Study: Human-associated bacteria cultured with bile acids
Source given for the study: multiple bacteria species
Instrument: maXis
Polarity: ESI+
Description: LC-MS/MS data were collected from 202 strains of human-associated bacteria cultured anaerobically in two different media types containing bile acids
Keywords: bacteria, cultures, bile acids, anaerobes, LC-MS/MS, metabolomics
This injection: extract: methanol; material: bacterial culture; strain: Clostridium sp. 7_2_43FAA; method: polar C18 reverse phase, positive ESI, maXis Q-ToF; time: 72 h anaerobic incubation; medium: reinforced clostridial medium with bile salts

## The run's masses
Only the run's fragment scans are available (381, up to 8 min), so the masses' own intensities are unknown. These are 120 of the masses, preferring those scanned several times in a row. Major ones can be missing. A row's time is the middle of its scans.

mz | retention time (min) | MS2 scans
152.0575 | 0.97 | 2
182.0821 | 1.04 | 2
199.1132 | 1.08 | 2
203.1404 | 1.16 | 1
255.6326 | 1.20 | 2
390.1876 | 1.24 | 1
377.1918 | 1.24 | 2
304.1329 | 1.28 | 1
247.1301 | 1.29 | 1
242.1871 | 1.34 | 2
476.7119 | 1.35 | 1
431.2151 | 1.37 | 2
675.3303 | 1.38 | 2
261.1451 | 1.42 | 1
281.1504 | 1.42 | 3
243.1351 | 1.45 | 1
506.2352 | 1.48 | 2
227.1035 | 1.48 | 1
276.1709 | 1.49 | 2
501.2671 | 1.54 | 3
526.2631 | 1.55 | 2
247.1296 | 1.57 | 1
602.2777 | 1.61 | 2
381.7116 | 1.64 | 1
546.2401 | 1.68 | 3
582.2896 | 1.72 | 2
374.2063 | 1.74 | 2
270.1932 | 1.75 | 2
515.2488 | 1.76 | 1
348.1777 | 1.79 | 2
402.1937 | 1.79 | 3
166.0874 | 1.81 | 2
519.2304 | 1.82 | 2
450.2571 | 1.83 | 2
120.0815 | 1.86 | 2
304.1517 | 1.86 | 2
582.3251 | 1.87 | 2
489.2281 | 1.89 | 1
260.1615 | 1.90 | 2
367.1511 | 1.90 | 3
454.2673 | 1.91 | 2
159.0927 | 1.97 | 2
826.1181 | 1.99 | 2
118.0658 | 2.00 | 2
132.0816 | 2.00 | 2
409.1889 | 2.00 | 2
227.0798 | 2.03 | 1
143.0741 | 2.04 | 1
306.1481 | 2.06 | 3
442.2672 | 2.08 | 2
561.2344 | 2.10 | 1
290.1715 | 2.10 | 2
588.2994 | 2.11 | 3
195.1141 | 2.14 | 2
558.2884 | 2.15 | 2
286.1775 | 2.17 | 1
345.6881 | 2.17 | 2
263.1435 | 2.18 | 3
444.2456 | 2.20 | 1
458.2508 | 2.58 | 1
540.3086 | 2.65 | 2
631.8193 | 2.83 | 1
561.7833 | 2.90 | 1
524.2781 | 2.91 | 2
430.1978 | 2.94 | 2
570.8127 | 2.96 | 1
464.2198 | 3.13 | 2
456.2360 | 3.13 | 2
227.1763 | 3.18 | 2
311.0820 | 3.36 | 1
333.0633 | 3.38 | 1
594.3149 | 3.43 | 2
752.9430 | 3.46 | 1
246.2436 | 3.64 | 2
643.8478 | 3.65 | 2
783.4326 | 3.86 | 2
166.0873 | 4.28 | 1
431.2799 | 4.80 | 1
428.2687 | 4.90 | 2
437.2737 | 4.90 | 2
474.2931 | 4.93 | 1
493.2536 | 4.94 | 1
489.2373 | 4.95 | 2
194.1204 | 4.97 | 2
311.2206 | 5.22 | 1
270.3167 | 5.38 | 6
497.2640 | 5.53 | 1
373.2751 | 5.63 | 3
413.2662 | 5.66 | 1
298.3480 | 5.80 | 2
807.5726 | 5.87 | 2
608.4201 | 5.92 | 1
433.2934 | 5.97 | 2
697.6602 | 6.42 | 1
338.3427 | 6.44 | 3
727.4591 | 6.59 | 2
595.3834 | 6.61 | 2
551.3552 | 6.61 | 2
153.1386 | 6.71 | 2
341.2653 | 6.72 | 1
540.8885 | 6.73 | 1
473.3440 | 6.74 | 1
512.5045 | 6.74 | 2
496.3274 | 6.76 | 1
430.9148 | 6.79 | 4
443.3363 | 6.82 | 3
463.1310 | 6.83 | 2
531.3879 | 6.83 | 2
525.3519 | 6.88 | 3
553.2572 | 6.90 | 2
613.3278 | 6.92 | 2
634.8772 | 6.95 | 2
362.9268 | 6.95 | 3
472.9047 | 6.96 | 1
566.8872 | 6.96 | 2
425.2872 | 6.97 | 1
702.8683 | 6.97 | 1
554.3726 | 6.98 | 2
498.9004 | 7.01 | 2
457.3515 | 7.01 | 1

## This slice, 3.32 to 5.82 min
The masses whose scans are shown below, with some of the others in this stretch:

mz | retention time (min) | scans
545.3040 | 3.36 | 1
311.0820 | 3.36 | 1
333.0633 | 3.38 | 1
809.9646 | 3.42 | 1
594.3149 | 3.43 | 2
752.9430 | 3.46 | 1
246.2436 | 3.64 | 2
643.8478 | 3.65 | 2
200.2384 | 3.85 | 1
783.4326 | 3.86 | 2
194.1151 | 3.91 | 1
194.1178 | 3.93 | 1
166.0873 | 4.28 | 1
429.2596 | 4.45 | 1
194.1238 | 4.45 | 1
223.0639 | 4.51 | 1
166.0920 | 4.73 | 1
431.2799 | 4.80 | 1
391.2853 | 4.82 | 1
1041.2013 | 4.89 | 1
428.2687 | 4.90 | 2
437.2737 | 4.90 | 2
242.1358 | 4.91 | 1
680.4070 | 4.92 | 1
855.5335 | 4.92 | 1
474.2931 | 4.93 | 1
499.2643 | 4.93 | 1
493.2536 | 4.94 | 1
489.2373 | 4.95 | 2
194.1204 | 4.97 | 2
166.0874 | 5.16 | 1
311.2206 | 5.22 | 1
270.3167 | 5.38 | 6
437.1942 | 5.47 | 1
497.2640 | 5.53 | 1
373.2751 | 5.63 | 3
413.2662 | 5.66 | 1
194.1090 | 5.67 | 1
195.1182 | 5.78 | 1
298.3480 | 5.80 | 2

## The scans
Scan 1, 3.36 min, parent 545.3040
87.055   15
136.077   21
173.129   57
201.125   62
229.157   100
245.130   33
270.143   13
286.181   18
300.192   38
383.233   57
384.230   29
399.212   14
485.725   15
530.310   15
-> Candidate ion formulas, none certain: C30H45N2O5S+, score 0.14. Low-mass fragments fit 136.077 C8H10NO+, 87.055 C3H7N2O+.

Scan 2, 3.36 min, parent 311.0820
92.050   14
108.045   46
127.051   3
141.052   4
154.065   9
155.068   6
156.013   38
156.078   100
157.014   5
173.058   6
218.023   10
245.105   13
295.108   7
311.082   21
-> [M+H]+ of C12H14N4O4S, probably Sulfadimethoxine, COc1cc(NS(=O)(=O)c2ccc(N)cc2)nc(OC)n1.
Ranked candidates for C12H14N4O4S [M+H]+: Sulfadimethoxine, COc1cc(NS(=O)(=O)c2ccc(N)cc2)nc(OC)n1: 78%; sulphamoprine, COc1cc(OC)nc(NS(=O)(=O)c2ccc(N)cc2)n1: 9%; Sulfadoxine, COc1ncnc(NS(=O)(=O)c2ccc(N)cc2)c1OC: 5%; not listed: 8%
Peaks: 92.050: C6H6N+ from *c1ccc(N)cc1; 108.045: C6H6NO+; 156.013: C6H6NO2S+ from *S(=O)(=O)c1ccc(N)cc1; 156.078: C6H10N3O2+ from *Nc1cc(OC)nc(OC)n1; 173.058: C6H9N2O4+; 218.023: C6H8N3O4S+ from *S(=O)(=O)Nc1cc(OC)nc(OC)n1; 245.105: C12H13N4O2+ (H2O2S lost); 311.082: precursor

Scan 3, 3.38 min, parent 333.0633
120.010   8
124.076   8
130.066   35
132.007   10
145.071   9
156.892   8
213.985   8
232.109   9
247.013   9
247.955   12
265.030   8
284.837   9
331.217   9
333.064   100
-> Appears at about the same time as scan 2, and the two masses fit one molecule, C12H14N4O4S, as [M+H]+ there and [M+Na]+ here. That would make the ion C12H14N4NaO4S+.

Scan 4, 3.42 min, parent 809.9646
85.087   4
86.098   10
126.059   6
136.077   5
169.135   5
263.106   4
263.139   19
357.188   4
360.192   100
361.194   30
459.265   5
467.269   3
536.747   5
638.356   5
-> Low-mass fragments fit 136.077 C8H10NO+, 86.098 C5H12N+.

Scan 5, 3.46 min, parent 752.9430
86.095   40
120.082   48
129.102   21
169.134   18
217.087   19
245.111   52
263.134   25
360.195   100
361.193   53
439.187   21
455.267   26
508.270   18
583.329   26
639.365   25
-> Low-mass fragments fit 120.082 C8H10N+.

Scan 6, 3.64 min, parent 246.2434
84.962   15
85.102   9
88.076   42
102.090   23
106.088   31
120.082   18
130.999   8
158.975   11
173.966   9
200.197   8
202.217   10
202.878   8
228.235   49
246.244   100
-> The ion is C14H32NO2+.

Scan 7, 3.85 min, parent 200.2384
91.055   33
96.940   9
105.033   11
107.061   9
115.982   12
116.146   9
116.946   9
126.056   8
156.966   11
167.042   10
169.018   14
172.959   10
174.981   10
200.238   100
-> The ion is C13H30N+. This scan alone may not settle the call.

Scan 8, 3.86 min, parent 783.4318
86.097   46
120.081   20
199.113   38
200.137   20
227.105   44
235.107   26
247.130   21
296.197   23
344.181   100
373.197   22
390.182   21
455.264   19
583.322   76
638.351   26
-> Low-mass fragments fit 120.081 C8H10N+, 86.097 C5H12N+.

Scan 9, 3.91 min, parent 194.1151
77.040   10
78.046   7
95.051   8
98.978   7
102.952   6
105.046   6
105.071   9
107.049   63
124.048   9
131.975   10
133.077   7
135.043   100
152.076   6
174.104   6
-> Precursor loses C3H9N to 135.043. Low-mass fragments fit 133.077 C8H9N2+.

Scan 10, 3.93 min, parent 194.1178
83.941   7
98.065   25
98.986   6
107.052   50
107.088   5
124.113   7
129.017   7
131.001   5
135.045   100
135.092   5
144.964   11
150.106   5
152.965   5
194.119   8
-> The ion is C11H16NO2+. This scan alone may not settle the call.
Peaks: 124.113: C8H14N+ (C3H2O2 lost); 135.045: C8H7O2+ (C3H9N lost); 194.119: precursor

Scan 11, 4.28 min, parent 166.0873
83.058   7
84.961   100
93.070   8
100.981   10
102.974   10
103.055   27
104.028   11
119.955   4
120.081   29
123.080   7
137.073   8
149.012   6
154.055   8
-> The ion is C9H12NO2+. Much of the strong signal is not assigned to this ion.

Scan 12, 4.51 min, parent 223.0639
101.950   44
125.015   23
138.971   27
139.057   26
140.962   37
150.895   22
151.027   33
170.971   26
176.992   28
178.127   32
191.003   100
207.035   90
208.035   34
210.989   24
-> Tentative composition C9H19S3+. This scan alone may not settle the call. Much of the strong signal is not assigned to this ion.

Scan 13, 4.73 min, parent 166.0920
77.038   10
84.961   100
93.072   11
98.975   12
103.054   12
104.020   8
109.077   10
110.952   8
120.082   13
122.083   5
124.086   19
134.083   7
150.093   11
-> Unknown.

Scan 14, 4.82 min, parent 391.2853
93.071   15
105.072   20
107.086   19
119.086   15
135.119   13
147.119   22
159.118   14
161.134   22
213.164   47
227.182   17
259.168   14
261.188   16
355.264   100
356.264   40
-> The ion is C24H39O4+.
Peaks: 93.071: C7H9+; 107.086: C8H11+; 119.086: C9H11+; 135.119: C10H15+; 147.119: C11H15+; 159.118: C12H15+; 161.134: C12H17+; 213.164: C16H21+; 227.182: C17H23+; 261.188: C17H25O2+

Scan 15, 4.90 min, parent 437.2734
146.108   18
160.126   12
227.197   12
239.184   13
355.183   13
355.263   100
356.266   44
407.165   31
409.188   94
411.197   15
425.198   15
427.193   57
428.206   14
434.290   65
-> Tentative composition C25H41O4S+. This scan alone may not settle the call. Much of the strong signal is not assigned to this ion.

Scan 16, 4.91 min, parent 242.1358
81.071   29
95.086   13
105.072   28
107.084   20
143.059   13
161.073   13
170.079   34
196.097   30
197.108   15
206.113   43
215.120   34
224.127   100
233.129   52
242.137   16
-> Precursor loses H2O to 224.127.

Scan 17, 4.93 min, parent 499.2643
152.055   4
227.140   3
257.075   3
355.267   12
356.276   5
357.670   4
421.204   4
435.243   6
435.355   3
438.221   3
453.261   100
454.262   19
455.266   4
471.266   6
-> Tentative composition C27H40NaO7+. This scan alone may not settle the call.

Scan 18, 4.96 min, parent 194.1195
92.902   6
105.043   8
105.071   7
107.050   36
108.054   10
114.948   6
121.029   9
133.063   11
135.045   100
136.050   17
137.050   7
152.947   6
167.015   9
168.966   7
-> Low-mass fragments fit 107.050 C7H7O+, 105.071 C8H9+.

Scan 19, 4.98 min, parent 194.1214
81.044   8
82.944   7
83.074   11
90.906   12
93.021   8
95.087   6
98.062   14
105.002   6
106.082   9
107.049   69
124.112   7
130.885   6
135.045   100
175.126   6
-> Not annotated.

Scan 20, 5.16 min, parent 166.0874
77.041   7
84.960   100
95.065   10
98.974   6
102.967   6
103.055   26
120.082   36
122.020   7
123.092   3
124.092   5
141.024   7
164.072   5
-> Tentative composition C9H12NO2+. This scan alone may not settle the call. Much of the strong signal is not assigned to this ion.

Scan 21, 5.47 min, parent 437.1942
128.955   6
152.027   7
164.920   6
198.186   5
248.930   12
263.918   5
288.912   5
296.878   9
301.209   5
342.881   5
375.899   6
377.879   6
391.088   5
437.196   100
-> Tentative composition C24H30NaO6+. This scan alone may not settle the call.

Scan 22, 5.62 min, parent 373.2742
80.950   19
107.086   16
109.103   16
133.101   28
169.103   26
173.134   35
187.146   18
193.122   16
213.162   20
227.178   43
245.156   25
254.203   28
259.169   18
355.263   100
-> The ion is C24H37O3+.

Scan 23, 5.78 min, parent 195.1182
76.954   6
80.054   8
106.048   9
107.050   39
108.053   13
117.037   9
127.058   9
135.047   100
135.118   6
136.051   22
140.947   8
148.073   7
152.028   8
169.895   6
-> Tentative composition C15H15+. May be an in-source fragment. Much of the strong signal is not assigned to this ion.

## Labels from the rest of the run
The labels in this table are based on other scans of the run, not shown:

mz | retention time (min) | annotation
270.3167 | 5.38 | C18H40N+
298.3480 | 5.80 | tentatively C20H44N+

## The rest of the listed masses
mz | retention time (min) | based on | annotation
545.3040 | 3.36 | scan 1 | no label
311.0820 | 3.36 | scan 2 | likely Sulfadimethoxine, C12H14N4O4S [M+H]+, often an added standard
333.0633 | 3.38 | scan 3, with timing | probably [M+Na]+ of the molecule that gives 311.0820 (likely Sulfadimethoxine), often an added standard
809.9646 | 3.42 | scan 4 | no label
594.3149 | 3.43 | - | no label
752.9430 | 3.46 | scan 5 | no label
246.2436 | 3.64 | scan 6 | probably C14H32NO2+
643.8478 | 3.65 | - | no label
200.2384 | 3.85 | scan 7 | probably C13H30N+
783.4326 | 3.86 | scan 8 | no label
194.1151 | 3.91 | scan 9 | no label
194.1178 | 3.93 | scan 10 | probably C11H16NO2+
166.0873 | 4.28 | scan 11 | probably C9H12NO2+ (the spectrum may be mixed)
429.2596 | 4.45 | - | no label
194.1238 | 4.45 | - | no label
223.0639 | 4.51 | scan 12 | tentatively C9H19S3+ (the spectrum may be mixed)
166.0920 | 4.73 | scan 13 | no label
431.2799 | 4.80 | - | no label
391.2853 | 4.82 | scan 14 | C24H39O4+
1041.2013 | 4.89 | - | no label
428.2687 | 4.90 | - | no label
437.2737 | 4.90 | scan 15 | tentatively C25H41O4S+ (the spectrum may be mixed)
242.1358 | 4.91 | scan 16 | no label
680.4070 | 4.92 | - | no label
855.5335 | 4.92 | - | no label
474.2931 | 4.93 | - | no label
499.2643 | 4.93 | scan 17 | tentatively C27H40NaO7+
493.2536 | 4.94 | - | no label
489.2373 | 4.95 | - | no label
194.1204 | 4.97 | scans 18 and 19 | no label
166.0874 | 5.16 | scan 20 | tentatively C9H12NO2+ (the spectrum may be mixed)
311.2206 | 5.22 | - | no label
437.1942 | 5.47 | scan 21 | tentatively C24H30NaO6+
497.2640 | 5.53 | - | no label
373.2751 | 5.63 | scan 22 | probably C24H37O3+
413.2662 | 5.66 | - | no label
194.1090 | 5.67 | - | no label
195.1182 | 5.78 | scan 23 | tentatively C15H15+ (the spectrum may be mixed)

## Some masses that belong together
- At 3.36 min, 2 masses probably come from one molecule, likely Sulfadimethoxine (C12H14N4O4S), often an added standard: 311.0820 [M+H]+ and 333.0633 [M+Na]+.